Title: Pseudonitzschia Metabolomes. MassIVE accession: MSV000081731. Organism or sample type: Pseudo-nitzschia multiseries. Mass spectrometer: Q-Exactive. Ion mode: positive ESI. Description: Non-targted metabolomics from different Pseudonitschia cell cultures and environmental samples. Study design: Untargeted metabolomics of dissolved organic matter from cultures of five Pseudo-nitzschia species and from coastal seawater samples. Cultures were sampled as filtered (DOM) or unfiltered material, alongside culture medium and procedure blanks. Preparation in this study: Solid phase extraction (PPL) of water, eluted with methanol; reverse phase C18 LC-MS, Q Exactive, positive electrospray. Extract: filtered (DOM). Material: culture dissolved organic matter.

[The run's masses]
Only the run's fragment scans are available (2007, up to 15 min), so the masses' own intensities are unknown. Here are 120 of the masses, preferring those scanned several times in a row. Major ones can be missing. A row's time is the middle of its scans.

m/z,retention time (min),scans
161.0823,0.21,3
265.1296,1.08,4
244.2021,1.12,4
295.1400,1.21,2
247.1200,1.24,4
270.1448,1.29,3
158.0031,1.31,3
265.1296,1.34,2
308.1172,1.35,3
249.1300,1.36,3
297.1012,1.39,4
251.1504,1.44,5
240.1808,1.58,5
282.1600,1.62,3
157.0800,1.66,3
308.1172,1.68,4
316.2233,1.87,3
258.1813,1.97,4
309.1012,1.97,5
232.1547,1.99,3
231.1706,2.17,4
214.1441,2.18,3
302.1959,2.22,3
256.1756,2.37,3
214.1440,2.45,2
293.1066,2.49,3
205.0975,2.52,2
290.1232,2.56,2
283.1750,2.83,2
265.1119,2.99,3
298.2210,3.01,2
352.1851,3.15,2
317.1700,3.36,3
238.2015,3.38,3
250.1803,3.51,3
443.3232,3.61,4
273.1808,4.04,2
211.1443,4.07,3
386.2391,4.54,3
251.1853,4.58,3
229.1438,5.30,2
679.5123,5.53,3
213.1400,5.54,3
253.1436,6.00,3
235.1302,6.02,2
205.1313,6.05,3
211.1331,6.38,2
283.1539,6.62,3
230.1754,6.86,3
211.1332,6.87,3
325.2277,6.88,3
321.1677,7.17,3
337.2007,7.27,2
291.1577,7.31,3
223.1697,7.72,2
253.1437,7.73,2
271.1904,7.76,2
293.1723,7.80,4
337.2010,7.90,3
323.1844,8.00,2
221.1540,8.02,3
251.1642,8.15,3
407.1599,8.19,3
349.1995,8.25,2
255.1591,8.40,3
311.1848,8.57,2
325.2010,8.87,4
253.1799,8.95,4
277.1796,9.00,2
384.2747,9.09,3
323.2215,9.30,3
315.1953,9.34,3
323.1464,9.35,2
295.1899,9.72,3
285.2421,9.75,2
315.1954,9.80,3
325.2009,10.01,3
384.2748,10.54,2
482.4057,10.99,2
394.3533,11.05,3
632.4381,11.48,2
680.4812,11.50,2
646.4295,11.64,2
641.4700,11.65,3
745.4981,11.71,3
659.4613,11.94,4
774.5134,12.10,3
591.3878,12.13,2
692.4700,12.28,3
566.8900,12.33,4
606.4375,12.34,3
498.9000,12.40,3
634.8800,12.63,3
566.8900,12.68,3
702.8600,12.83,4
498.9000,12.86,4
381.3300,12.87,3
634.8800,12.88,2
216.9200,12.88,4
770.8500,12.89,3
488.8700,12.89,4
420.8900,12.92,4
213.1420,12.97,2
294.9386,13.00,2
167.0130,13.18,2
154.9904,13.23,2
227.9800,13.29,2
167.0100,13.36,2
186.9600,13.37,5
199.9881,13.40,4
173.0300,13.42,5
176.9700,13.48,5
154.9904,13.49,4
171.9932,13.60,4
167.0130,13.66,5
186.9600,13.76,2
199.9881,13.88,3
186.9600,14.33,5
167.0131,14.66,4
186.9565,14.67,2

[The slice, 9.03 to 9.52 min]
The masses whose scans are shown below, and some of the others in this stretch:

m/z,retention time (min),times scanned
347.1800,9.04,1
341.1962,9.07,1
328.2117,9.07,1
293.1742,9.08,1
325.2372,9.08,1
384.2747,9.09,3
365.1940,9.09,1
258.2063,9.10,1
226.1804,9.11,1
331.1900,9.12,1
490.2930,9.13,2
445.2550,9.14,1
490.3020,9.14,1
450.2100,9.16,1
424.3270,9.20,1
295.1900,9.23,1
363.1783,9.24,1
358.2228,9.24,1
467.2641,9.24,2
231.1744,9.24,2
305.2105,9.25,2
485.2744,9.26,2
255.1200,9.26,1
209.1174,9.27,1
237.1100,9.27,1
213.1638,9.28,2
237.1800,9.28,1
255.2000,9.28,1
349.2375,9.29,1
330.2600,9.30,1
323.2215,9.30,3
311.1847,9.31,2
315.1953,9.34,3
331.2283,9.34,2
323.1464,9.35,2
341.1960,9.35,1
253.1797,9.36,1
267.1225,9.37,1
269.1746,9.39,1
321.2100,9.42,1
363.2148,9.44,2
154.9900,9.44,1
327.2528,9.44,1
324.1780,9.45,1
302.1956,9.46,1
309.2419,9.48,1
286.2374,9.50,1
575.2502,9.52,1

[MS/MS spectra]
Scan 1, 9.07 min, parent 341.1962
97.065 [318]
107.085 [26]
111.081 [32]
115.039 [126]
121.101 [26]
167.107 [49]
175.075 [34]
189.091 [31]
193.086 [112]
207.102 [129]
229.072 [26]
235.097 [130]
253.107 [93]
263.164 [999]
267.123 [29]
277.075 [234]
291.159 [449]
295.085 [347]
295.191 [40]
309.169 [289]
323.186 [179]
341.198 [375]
Ion C18H29O6+, likely [M+H]+ of C18H28O6; structure open. (p = 0.85).
Peak formulas, by exact mass:
  m/z 341.198 C18H29O6+ precursor
  m/z 323.186 C18H27O5+ (H2O lost)
  m/z 309.169 C17H25O5+ (CH4O lost)
  m/z 291.159 C17H23O4+
  m/z 263.164 C16H23O3+ (C2H6O3 lost)
  m/z 253.107 C13H17O5+ (C5H12O lost)
  m/z 207.102 C12H15O3+ (C6H14O3 lost)
  m/z 193.086 C11H13O3+ (C7H16O3 lost)
  m/z 167.107 C10H15O2+ (C8H14O4 lost)
  m/z 115.039 C5H7O3+
  m/z 97.065 C6H9O+

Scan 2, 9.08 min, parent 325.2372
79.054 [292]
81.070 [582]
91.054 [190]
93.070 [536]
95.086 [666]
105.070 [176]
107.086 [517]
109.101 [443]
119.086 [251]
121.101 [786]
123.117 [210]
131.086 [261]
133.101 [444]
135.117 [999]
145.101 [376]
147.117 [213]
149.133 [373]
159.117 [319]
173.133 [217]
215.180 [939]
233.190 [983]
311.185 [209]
Likely the lipid MG 16:3 (C19H32O4, [M+H]+). (p = 0.87).
Peak formulas, by exact mass:
  m/z 233.190 C16H25O+ (C3H8O3 lost)
  m/z 215.180 C16H23+
  m/z 173.133 C13H17+
  m/z 159.117 C12H15+
  m/z 149.133 C11H17+ (C8H16O4 lost)
  m/z 147.117 C11H15+ (C8H18O4 lost)
  m/z 145.101 C11H13+
  m/z 135.117 C10H15+ (C9H18O4 lost)
  m/z 133.101 C10H13+ (C9H20O4 lost)
  m/z 131.086 C10H11+
  m/z 123.117 C9H15+
  m/z 121.101 C9H13+
  m/z 119.086 C9H11+
  m/z 109.101 C8H13+
  m/z 107.086 C8H11+
  m/z 105.070 C8H9+
  m/z 95.086 C7H11+
  m/z 93.070 C7H9+
  m/z 91.054 C7H7+
  m/z 81.070 C6H9+
  m/z 79.054 C6H7+

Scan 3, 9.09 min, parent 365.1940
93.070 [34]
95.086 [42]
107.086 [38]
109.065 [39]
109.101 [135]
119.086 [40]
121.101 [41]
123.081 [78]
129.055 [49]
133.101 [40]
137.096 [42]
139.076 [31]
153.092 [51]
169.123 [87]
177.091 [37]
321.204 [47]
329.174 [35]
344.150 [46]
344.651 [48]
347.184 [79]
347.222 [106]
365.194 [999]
Ion formula probably C18H30NaO6+. (p = 0.84).
Peak formulas, by exact mass:
  m/z 365.194 C18H30NaO6+ precursor
  m/z 347.184 C18H28NaO5+ (H2O lost)
  m/z 321.204 C17H30NaO4+ (CO2 lost)
  m/z 177.091 C11H13O2+
  m/z 169.123 C10H17O2+ (C8H13NaO4 lost)
  m/z 153.092 C9H13O2+
  m/z 139.076 C8H11O2+
  m/z 137.096 C9H13O+
  m/z 133.101 C10H13+
  m/z 129.055 C6H9O3+
  m/z 123.081 C8H11O+
  m/z 121.101 C9H13+
  m/z 119.086 C9H11+
  m/z 109.101 C8H13+
  m/z 109.065 C7H9O+
  m/z 107.086 C8H11+
  m/z 95.086 C7H11+
  m/z 93.070 C7H9+

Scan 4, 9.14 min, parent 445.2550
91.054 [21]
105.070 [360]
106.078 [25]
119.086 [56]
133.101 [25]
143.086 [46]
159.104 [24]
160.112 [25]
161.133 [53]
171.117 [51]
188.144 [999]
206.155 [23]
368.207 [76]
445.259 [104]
Ion formula probably C21H42KO7+. This ion alone may not settle the call. Much of the strong signal is not assigned to this ion.

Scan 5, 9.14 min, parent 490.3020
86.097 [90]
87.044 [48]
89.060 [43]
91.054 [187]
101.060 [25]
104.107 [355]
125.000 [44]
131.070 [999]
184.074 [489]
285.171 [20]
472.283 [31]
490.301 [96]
Low-mass fragments fit 131.070 C6H11O3+, 104.107 C5H14NO+, 91.054 C7H7+, 86.097 C5H12N+. Commonly read as 104.107 (choline), 91.054 (benzyl or tropylium), though other structures fit.

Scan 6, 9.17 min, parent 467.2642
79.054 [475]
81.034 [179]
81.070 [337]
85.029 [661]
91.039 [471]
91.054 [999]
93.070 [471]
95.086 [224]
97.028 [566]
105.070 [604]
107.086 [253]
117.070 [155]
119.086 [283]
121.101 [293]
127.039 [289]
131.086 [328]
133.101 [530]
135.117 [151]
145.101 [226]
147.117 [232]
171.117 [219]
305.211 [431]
Likely the lipid MGMG 16:4 (C25H40O9, [M+H-H2O]+). (p = 0.78).
Peak formulas, by exact mass:
  m/z 305.211 C19H29O3+ (C6H10O5 lost)
  m/z 171.117 C13H15+
  m/z 147.117 C11H15+
  m/z 145.101 C11H13+
  m/z 135.117 C10H15+
  m/z 133.101 C10H13+
  m/z 131.086 C10H11+
  m/z 127.039 C6H7O3+
  m/z 121.101 C9H13+
  m/z 119.086 C9H11+
  m/z 117.070 C9H9+
  m/z 107.086 C8H11+
  m/z 105.070 C8H9+
  m/z 97.028 C5H5O2+
  m/z 95.086 C7H11+
  m/z 93.070 C7H9+
  m/z 91.054 C7H7+
  m/z 91.039 C3H7O3+
  m/z 85.029 C4H5O2+
  m/z 81.070 C6H9+
  m/z 81.034 C5H5O+
  m/z 79.054 C6H7+

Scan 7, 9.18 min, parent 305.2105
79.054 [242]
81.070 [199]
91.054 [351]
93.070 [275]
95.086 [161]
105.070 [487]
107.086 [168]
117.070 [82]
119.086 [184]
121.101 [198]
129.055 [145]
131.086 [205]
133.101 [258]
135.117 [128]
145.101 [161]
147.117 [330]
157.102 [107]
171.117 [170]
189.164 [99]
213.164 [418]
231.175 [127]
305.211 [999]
A weak lead: MG 16:4, C19H30O4, [M+H-H2O]+. (p = 0.64).
Peak formulas, by exact mass:
  m/z 305.211 C19H29O3+ precursor
  m/z 231.175 C16H23O+ (C3H6O2 lost)
  m/z 213.164 C16H21+ (C3H8O3 lost)
  m/z 189.164 C14H21+ (C5H8O3 lost)
  m/z 171.117 C13H15+ (C6H14O3 lost)
  m/z 157.102 C12H13+ (C7H16O3 lost)
  m/z 147.117 C11H15+ (C8H14O3 lost)
  m/z 145.101 C11H13+ (C8H16O3 lost)
  m/z 135.117 C10H15+ (C9H14O3 lost)
  m/z 133.101 C10H13+ (C9H16O3 lost)
  m/z 131.086 C10H11+ (C9H18O3 lost)
  m/z 129.055 C6H9O3+ (C13H20 lost)
  m/z 121.101 C9H13+ (C10H16O3 lost)
  m/z 119.086 C9H11+ (C10H18O3 lost)
  m/z 117.070 C9H9+ (C10H20O3 lost)
  m/z 107.086 C8H11+ (C11H18O3 lost)
  m/z 105.070 C8H9+
  m/z 95.086 C7H11+
  m/z 93.070 C7H9+
  m/z 91.054 C7H7+
  m/z 81.070 C6H9+
  m/z 79.054 C6H7+

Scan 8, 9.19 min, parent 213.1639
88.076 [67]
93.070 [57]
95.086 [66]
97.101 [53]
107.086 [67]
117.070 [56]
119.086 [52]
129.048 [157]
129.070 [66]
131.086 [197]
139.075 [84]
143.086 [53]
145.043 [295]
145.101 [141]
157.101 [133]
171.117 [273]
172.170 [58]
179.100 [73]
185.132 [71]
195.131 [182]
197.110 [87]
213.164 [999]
The ion is C16H21+. (p = 1.00).
Peak formulas, by exact mass:
  m/z 213.164 C16H21+ precursor
  m/z 185.132 C14H17+ (C2H4 lost)
  m/z 171.117 C13H15+ (C3H6 lost)
  m/z 157.101 C12H13+ (C4H8 lost)
  m/z 145.101 C11H13+ (C5H8 lost)
  m/z 143.086 C11H11+ (C5H10 lost)
  m/z 131.086 C10H11+ (C6H10 lost)
  m/z 129.070 C10H9+ (C6H12 lost)
  m/z 119.086 C9H11+ (C7H10 lost)
  m/z 117.070 C9H9+ (C7H12 lost)
  m/z 107.086 C8H11+ (C8H10 lost)
  m/z 97.101 C7H13+ (C9H8 lost)
  m/z 95.086 C7H11+ (C9H10 lost)
  m/z 93.070 C7H9+ (C9H12 lost)

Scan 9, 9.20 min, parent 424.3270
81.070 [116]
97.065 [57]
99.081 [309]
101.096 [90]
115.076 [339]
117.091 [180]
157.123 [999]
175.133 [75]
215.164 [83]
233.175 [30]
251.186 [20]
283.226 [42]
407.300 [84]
Tentatively C=CCOCC(C)OCC(C)OCC(C)OCC(C)OCC(C)OCC(C)O (C21H42O7, [M+NH4]+). (p = 0.63).
Chance of each structure for C21H42O7 [M+NH4]+:
  C=CCOCC(C)OCC(C)OCC(C)OCC(C)OCC(C)OCC(C)O 63%
  not listed 37%
Peak formulas, by exact mass:
  m/z 407.300 C21H43O7+ (NH3 lost)
  m/z 215.164 C12H23O3+
  m/z 175.133 C9H19O3+
  m/z 157.123 C9H17O2+
  m/z 117.091 C6H13O2+
  m/z 115.076 C6H11O2+
  m/z 101.096 C6H13O+
  m/z 99.081 C6H11O+
  m/z 97.065 C6H9O+
  m/z 81.070 C6H9+

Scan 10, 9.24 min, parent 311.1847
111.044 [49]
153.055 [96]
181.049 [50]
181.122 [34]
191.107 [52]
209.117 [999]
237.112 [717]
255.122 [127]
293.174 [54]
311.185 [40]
Ion C17H27O5+, likely [M+H]+ of C17H26O5; structure open. (p = 0.83).
Peak formulas, by exact mass:
  m/z 311.185 C17H27O5+ precursor
  m/z 293.174 C17H25O4+ (H2O lost)
  m/z 255.122 C13H19O5+ (C4H8 lost)
  m/z 237.112 C13H17O4+ (C4H10O lost)
  m/z 209.117 C12H17O3+ (C5H10O2 lost)
  m/z 191.107 C12H15O2+ (C5H12O3 lost)
  m/z 181.049 C9H9O4+ (C8H18O lost)
  m/z 153.055 C8H9O3+ (C9H18O2 lost)
  m/z 111.044 C6H7O2+

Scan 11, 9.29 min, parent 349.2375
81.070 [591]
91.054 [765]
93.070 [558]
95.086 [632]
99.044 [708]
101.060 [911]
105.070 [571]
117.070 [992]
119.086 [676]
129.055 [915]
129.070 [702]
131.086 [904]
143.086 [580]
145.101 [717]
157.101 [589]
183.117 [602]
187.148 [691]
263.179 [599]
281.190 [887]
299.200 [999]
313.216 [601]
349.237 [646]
The ion is C21H33O4+. (p = 1.00).
Peak formulas, by exact mass:
  m/z 349.237 C21H33O4+ precursor
  m/z 313.216 C21H29O2+ (2 H2O lost)
  m/z 299.200 C20H27O2+
  m/z 281.190 C20H25O+
  m/z 263.179 C20H23+
  m/z 187.148 C14H19+ (C7H14O4 lost)
  m/z 183.117 C14H15+
  m/z 157.101 C12H13+ (C9H20O4 lost)
  m/z 145.101 C11H13+
  m/z 143.086 C11H11+
  m/z 131.086 C10H11+
  m/z 129.070 C10H9+
  m/z 129.055 C6H9O3+
  m/z 119.086 C9H11+
  m/z 117.070 C9H9+
  m/z 105.070 C8H9+
  m/z 101.060 C5H9O2+
  m/z 99.044 C5H7O2+
  m/z 95.086 C7H11+
  m/z 93.070 C7H9+
  m/z 91.054 C7H7+
  m/z 81.070 C6H9+

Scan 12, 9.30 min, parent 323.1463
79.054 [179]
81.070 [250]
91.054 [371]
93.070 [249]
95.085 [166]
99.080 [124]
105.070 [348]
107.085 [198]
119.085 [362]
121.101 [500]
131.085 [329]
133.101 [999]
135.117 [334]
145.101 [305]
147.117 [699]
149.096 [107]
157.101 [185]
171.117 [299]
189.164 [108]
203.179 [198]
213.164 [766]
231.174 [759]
Ion formula probably C15H24NaO6+. This scan alone may not settle the call. (p = 0.81).
Peak formulas, by exact mass:
  m/z 171.117 C13H15+
  m/z 157.101 C12H13+
  m/z 149.096 C10H13O+ (C5H11NaO5 lost)
  m/z 147.117 C11H15+ (C4H9NaO6 lost)
  m/z 145.101 C11H13+
  m/z 135.117 C10H15+ (C5H9NaO6 lost)
  m/z 133.101 C10H13+ (C5H11NaO6 lost)
  m/z 131.085 C10H11+
  m/z 121.101 C9H13+
  m/z 119.085 C9H11+
  m/z 107.085 C8H11+
  m/z 105.070 C8H9+
  m/z 99.080 C6H11O+
  m/z 95.085 C7H11+
  m/z 93.070 C7H9+
  m/z 91.054 C7H7+
  m/z 81.070 C6H9+
  m/z 79.054 C6H7+

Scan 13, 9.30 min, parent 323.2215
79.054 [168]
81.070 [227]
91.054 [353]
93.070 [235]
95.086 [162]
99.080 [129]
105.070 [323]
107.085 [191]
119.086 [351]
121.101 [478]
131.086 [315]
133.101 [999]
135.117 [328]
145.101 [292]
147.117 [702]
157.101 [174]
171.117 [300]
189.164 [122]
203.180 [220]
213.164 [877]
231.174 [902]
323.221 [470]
Appears at about the same time as scan 7, and together they fit one molecule, C19H30O4, as [M+H-H2O]+ there and [M+H]+ here. So this ion is probably C19H31O4+.
Peak formulas, by exact mass:
  m/z 323.221 C19H31O4+ precursor
  m/z 213.164 C16H21+
  m/z 203.180 C15H23+ (C4H8O4 lost)
  m/z 189.164 C14H21+ (C5H10O4 lost)
  m/z 171.117 C13H15+
  m/z 157.101 C12H13+
  m/z 147.117 C11H15+ (C8H16O4 lost)
  m/z 145.101 C11H13+ (C8H18O4 lost)
  m/z 135.117 C10H15+ (C9H16O4 lost)
  m/z 133.101 C10H13+ (C9H18O4 lost)
  m/z 131.086 C10H11+ (C9H20O4 lost)
  m/z 121.101 C9H13+
  m/z 119.086 C9H11+
  m/z 107.085 C8H11+
  m/z 105.070 C8H9+
  m/z 99.080 C6H11O+
  m/z 95.086 C7H11+
  m/z 93.070 C7H9+
  m/z 91.054 C7H7+
  m/z 81.070 C6H9+
  m/z 79.054 C6H7+

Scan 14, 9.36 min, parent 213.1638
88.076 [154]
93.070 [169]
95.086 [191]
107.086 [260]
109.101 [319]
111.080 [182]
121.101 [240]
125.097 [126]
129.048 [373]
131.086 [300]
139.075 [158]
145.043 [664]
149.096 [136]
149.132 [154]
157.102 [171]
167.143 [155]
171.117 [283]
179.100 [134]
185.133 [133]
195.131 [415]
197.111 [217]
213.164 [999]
Ion formula probably C16H21+. (p = 0.84).
Peak formulas, by exact mass:
  m/z 213.164 C16H21+ precursor
  m/z 185.133 C14H17+ (C2H4 lost)
  m/z 171.117 C13H15+ (C3H6 lost)
  m/z 157.102 C12H13+ (C4H8 lost)
  m/z 149.132 C11H17+ (C5H4 lost)
  m/z 131.086 C10H11+ (C6H10 lost)
  m/z 121.101 C9H13+ (C7H8 lost)
  m/z 109.101 C8H13+ (C8H8 lost)
  m/z 107.086 C8H11+ (C8H10 lost)
  m/z 95.086 C7H11+ (C9H10 lost)
  m/z 93.070 C7H9+ (C9H12 lost)

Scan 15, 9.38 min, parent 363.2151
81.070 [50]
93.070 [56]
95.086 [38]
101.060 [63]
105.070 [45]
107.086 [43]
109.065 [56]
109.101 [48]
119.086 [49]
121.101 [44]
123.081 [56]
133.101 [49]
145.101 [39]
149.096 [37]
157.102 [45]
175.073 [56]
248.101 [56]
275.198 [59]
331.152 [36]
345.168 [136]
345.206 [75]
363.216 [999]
Ion formula probably C19H32NaO5+. This scan alone may not settle the call. (p = 0.58).
Peak formulas, by exact mass:
  m/z 363.216 C19H32NaO5+ precursor
  m/z 275.198 C16H28NaO2+ (C3H4O3 lost)
  m/z 248.101 C12H17NaO4+•
  m/z 175.073 C9H12NaO2+ (C10H20O3 lost)
  m/z 157.102 C12H13+
  m/z 149.096 C10H13O+
  m/z 145.101 C11H13+
  m/z 133.101 C10H13+
  m/z 123.081 C8H11O+
  m/z 121.101 C9H13+
  m/z 119.086 C9H11+
  m/z 109.101 C8H13+
  m/z 109.065 C7H9O+
  m/z 107.086 C8H11+
  m/z 105.070 C8H9+
  m/z 101.060 C5H9O2+
  m/z 95.086 C7H11+
  m/z 93.070 C7H9+
  m/z 81.070 C6H9+

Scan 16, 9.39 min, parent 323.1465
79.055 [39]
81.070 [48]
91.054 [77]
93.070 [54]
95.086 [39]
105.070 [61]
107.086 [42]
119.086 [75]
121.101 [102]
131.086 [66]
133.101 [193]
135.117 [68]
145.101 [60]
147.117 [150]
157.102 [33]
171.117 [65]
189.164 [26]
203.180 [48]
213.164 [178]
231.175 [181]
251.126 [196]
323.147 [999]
Ion formula probably C15H24NaO6+. This scan alone may not settle the call. (p = 0.77).
Peak formulas, by exact mass:
  m/z 323.147 C15H24NaO6+ precursor
  m/z 251.126 C12H20NaO4+ (C3H4O2 lost)
  m/z 171.117 C13H15+
  m/z 157.102 C12H13+
  m/z 147.117 C11H15+ (C4H9NaO6 lost)
  m/z 145.101 C11H13+
  m/z 135.117 C10H15+ (C5H9NaO6 lost)
  m/z 133.101 C10H13+ (C5H11NaO6 lost)
  m/z 131.086 C10H11+
  m/z 121.101 C9H13+
  m/z 119.086 C9H11+
  m/z 107.086 C8H11+
  m/z 105.070 C8H9+
  m/z 95.086 C7H11+
  m/z 93.070 C7H9+
  m/z 91.054 C7H7+
  m/z 81.070 C6H9+
  m/z 79.055 C6H7+

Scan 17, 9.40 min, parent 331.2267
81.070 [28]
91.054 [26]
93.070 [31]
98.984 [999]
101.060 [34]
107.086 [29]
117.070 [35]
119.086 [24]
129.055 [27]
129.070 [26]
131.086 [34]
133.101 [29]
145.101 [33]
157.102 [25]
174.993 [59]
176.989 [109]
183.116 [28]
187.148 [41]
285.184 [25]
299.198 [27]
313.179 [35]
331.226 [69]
The ion is C21H31O3+. Much of the strong signal is not assigned to this ion.

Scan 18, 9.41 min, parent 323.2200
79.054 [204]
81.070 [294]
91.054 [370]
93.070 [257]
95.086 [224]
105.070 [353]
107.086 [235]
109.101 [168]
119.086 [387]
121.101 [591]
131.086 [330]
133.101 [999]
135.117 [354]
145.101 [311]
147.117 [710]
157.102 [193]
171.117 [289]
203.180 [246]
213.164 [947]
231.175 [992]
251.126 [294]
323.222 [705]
This mass peaks at the same time as that of scan 7, and the two masses fit one molecule, C19H30O4, as [M+H-H2O]+ there and [M+H]+ here. Going by this scan only: Ranked ion formulas (unconfirmed): C17H32NaO4+, score 0.11. Low-mass fragments fit 147.117 C11H15+, 145.101 C11H13+, 135.117 C10H15+, 133.101 C10H13+, 131.086 C10H11+, 121.101 C9H13+, 119.086 C9H11+, 109.101 C8H13+, 107.086 C8H11+, 105.070 C8H9+, 95.086 C7H11+, 93.070 C7H9+, 91.054 C7H7+, 81.070 C6H9+, 79.054 C6H7+. Commonly read as 91.054 (benzyl or tropylium), though other structures fit.

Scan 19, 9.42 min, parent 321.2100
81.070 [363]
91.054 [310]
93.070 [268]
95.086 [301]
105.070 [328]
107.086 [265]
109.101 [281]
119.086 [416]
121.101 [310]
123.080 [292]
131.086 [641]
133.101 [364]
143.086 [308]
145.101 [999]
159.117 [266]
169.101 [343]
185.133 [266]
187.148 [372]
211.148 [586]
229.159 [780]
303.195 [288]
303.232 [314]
Low-mass fragments fit 159.117 C12H15+, 145.101 C11H13+, 143.086 C11H11+, 133.101 C10H13+, 131.086 C10H11+, 121.101 C9H13+, 119.086 C9H11+, 109.101 C8H13+, 107.086 C8H11+, 105.070 C8H9+, 95.086 C7H11+, 93.070 C7H9+, 91.054 C7H7+, 81.070 C6H9+. Commonly read as 91.054 (benzyl or tropylium), though other structures fit.

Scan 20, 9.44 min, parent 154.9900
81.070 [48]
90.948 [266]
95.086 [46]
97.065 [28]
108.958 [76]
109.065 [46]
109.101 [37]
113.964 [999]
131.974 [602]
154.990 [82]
Reads as iron adduct ion (FeC4H7N2O+). (p = 0.92)

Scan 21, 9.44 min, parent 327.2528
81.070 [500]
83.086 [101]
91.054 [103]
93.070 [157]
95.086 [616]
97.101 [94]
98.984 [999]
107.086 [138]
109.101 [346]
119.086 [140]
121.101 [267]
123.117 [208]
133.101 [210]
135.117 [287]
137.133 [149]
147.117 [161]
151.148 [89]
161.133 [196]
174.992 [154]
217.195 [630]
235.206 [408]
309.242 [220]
The ion is C19H35O4+. (p = 0.99).
Peak formulas, by exact mass:
  m/z 309.242 C19H33O3+ (H2O lost)
  m/z 235.206 C16H27O+ (C3H8O3 lost)
  m/z 217.195 C16H25+
  m/z 161.133 C12H17+
  m/z 151.148 C11H19+ (C8H16O4 lost)
  m/z 147.117 C11H15+
  m/z 137.133 C10H17+ (C9H18O4 lost)
  m/z 135.117 C10H15+ (C9H20O4 lost)
  m/z 133.101 C10H13+
  m/z 123.117 C9H15+
  m/z 121.101 C9H13+
  m/z 119.086 C9H11+
  m/z 109.101 C8H13+
  m/z 107.086 C8H11+
  m/z 97.101 C7H13+
  m/z 95.086 C7H11+
  m/z 93.070 C7H9+
  m/z 91.054 C7H7+
  m/z 83.086 C6H11+
  m/z 81.070 C6H9+

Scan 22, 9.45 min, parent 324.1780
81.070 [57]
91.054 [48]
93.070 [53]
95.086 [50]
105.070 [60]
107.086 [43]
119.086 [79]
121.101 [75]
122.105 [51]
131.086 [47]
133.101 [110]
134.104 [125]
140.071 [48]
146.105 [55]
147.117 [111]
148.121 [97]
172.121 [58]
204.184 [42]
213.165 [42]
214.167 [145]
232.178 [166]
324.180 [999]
Ion C15H27NNaO5+, likely [M+Na]+ of C15H27NO5; structure open. This ion alone may not settle the call. (p = 0.82).
Peak formulas, by exact mass:
  m/z 324.180 C15H27NNaO5+ precursor
  m/z 147.117 C11H15+
  m/z 140.071 C7H10NO2+ (C8H17NaO3 lost)
  m/z 133.101 C10H13+
  m/z 131.086 C10H11+
  m/z 121.101 C9H13+
  m/z 119.086 C9H11+
  m/z 107.086 C8H11+
  m/z 105.070 C8H9+
  m/z 95.086 C7H11+
  m/z 93.070 C7H9+
  m/z 91.054 C7H7+
  m/z 81.070 C6H9+

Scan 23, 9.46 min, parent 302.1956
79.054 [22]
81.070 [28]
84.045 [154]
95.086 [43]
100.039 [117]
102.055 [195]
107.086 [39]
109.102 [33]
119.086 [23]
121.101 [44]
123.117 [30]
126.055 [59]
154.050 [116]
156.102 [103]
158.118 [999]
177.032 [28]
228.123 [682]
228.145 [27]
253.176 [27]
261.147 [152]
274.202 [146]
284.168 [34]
Elutes with scan 22, and the two masses fit one molecule, C15H27NO5, as [M+Na]+ there and [M+H]+ here. So this ion is probably C15H28NO5+.
Peak formulas, by exact mass:
  m/z 274.202 C14H28NO4+ (CO lost)
  m/z 228.123 C11H18NO4+ (C4H10O lost)
  m/z 158.118 C8H16NO2+ (C7H12O3 lost)
  m/z 156.102 C8H14NO2+ (C7H14O3 lost)
  m/z 154.050 C7H8NO3+
  m/z 126.055 C6H8NO2+ (C9H20O3 lost)
  m/z 121.101 C9H13+ (C6H15NO5 lost)
  m/z 102.055 C4H8NO2+
  m/z 100.039 C4H6NO2+
  m/z 95.086 C7H11+
  m/z 84.045 C4H6NO+

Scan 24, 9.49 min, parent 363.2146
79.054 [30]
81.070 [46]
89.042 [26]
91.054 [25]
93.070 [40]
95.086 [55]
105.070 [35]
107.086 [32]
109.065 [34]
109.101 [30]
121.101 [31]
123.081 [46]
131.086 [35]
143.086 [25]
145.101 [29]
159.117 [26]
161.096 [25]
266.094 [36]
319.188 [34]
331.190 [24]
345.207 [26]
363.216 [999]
Ion formula probably C19H32NaO5+. This ion alone may not settle the call. (p = 0.82).
Peak formulas, by exact mass:
  m/z 363.216 C19H32NaO5+ precursor
  m/z 319.188 C17H28NaO4+ (C2H4O lost)
  m/z 161.096 C11H13O+
  m/z 159.117 C12H15+
  m/z 145.101 C11H13+
  m/z 143.086 C11H11+
  m/z 131.086 C10H11+
  m/z 123.081 C8H11O+
  m/z 121.101 C9H13+
  m/z 109.101 C8H13+
  m/z 109.065 C7H9O+
  m/z 107.086 C8H11+
  m/z 105.070 C8H9+
  m/z 95.086 C7H11+
  m/z 93.070 C7H9+
  m/z 91.054 C7H7+
  m/z 81.070 C6H9+
  m/z 79.054 C6H7+

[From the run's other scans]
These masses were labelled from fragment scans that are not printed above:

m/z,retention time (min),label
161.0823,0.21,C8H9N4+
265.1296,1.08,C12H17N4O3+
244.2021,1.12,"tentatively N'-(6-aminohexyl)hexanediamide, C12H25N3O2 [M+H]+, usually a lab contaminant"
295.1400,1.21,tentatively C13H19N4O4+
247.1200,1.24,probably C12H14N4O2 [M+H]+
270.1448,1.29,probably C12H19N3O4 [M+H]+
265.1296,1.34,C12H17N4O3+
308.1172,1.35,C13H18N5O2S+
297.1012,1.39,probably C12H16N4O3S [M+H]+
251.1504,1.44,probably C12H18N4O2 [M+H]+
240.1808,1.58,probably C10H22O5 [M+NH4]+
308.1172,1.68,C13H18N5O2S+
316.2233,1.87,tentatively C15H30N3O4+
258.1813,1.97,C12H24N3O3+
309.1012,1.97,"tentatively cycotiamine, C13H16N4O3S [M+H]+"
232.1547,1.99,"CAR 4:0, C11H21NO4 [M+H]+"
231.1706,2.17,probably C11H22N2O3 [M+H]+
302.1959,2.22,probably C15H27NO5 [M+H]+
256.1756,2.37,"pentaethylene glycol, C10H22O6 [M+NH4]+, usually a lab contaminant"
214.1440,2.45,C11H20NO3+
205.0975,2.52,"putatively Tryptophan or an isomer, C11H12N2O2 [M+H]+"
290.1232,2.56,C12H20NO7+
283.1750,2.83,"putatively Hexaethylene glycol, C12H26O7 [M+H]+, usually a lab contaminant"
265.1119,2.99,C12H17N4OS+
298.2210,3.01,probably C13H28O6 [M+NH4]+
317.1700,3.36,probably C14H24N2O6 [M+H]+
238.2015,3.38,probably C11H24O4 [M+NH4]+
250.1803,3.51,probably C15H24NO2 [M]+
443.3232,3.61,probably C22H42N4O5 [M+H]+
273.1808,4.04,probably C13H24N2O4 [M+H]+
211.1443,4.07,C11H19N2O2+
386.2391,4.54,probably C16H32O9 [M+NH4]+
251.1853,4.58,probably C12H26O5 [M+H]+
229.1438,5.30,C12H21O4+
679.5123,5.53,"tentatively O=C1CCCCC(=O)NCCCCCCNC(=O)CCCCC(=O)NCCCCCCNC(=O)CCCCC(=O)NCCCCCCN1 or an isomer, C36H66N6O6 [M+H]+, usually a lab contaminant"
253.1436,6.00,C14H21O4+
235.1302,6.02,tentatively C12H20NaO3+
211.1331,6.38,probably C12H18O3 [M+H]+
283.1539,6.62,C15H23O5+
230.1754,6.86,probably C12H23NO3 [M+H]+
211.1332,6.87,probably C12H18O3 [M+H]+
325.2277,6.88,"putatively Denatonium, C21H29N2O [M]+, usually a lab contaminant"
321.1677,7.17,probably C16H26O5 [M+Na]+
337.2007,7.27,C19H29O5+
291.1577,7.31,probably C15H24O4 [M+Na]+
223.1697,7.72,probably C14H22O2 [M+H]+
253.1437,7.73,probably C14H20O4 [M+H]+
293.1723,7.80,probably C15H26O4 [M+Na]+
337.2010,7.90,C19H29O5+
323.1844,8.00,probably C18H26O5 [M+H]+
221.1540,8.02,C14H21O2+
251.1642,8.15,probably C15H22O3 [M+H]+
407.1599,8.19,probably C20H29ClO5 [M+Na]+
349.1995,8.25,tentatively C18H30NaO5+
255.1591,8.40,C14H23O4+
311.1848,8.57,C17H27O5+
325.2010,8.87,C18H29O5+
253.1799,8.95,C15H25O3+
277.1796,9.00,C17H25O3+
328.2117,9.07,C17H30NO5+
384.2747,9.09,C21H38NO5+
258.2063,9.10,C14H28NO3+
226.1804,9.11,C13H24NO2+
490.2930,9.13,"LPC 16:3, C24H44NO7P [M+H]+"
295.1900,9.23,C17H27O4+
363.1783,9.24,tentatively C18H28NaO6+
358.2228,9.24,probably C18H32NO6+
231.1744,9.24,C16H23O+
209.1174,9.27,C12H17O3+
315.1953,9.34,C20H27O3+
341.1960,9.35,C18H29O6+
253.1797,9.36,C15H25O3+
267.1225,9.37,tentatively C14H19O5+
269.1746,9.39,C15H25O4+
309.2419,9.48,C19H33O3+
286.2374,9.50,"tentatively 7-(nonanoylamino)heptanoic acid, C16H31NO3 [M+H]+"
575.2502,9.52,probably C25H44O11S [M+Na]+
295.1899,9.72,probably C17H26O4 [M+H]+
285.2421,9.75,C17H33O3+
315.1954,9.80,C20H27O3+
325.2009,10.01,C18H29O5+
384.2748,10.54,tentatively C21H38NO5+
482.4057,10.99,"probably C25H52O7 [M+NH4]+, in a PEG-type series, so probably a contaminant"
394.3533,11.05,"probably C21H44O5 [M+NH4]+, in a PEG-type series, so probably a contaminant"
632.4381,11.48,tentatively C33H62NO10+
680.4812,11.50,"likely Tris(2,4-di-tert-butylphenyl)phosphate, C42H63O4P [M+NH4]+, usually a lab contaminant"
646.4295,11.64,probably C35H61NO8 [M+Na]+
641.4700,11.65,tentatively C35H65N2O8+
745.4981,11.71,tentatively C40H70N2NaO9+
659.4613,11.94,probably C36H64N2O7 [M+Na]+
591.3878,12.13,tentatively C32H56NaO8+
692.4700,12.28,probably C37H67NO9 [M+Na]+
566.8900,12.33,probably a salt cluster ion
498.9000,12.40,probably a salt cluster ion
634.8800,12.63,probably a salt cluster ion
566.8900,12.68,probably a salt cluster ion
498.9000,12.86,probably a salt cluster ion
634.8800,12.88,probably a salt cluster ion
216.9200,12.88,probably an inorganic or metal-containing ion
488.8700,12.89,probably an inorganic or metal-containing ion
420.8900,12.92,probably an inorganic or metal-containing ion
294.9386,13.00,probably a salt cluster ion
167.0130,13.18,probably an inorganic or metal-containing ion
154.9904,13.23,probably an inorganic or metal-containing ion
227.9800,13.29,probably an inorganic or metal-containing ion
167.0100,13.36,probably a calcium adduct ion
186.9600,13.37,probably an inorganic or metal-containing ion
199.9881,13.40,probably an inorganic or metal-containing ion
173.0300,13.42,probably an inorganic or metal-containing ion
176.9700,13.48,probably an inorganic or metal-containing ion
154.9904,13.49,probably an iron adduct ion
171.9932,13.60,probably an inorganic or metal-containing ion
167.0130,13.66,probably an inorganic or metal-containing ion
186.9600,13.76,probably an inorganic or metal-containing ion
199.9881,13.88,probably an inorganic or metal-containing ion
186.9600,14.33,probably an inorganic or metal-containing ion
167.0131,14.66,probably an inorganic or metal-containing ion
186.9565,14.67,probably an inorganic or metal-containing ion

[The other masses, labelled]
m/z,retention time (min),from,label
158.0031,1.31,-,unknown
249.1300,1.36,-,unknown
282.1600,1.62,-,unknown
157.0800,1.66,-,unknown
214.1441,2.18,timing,probably [M+H-NH3]+ of the molecule that gives 231.1706 (C11H22N2O3)
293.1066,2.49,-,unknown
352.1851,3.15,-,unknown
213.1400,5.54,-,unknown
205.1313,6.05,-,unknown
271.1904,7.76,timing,probably [M+H]+ of the molecule that gives 293.1723 (C15H26O4)
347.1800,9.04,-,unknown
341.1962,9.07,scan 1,probably C18H28O6 [M+H]+
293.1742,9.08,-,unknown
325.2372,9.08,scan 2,"likely MG 16:3, C19H32O4 [M+H]+"
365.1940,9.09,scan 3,tentatively C18H30NaO6+
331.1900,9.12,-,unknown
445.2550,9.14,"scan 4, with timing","probably [M+K]+ of the molecule that gives 424.3270 (tentatively C=CCOCC(C)OCC(C)OCC(C)OCC(C)OCC(C)OCC(C)O), usually a lab contaminant"
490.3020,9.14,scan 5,unknown
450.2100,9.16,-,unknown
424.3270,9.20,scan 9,"tentatively C=CCOCC(C)OCC(C)OCC(C)OCC(C)OCC(C)OCC(C)O, C21H42O7 [M+NH4]+, usually a lab contaminant"
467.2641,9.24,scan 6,"likely MGMG 16:4, C25H40O9 [M+H-H2O]+"
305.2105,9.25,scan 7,"tentatively MG 16:4, C19H30O4 [M+H-H2O]+"
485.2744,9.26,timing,probably [M+H]+ of the molecule that gives 467.2641 (likely MGMG 16:4)
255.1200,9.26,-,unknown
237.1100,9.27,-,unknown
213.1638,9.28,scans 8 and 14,C16H21+
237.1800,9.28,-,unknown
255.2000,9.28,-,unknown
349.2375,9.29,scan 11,C21H33O4+
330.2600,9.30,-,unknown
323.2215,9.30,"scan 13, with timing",probably [M+H]+ of the molecule that gives 305.2105 (tentatively MG 16:4)
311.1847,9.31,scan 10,probably C17H26O5 [M+H]+
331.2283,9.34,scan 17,probably C21H31O3+ (the spectrum may be mixed)
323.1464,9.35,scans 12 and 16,tentatively C15H24NaO6+
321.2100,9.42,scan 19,unknown
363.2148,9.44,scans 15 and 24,tentatively C19H32NaO5+
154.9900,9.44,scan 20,probably an iron adduct ion
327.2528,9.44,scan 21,C19H35O4+
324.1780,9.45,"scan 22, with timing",probably [M+Na]+ of the molecule that gives 302.1956 (C15H27NO5)
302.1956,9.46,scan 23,probably C15H27NO5 [M+H]+
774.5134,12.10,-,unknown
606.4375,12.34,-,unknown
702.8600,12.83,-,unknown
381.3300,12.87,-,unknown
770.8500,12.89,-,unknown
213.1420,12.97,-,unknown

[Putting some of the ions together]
- At 2.17 min, 2 masses probably come from one molecule, C11H22N2O3: 231.1706 [M+H]+ and 214.1441 [M+H-NH3]+.
- At 7.80 min, 2 masses probably come from one molecule, C15H26O4: 293.1723 [M+Na]+ and 271.1904 [M+H]+.
- At 9.20 min, 2 masses probably come from one molecule, tentatively C=CCOCC(C)OCC(C)OCC(C)OCC(C)OCC(C)OCC(C)O (C21H42O7), usually a lab contaminant: 424.3270 [M+NH4]+ and 445.2550 [M+K]+.
- At 9.24 min, 2 masses probably come from one molecule, likely MGMG 16:4 (C25H40O9): 467.2641 [M+H-H2O]+ and 485.2744 [M+H]+.
- At 9.25 min, 2 masses probably come from one molecule, tentatively MG 16:4 (C19H30O4): 305.2105 [M+H-H2O]+ and 323.2215 [M+H]+.
- At 9.46 min, 2 masses probably come from one molecule, C15H27NO5: 302.1956 [M+H]+ and 324.1780 [M+Na]+.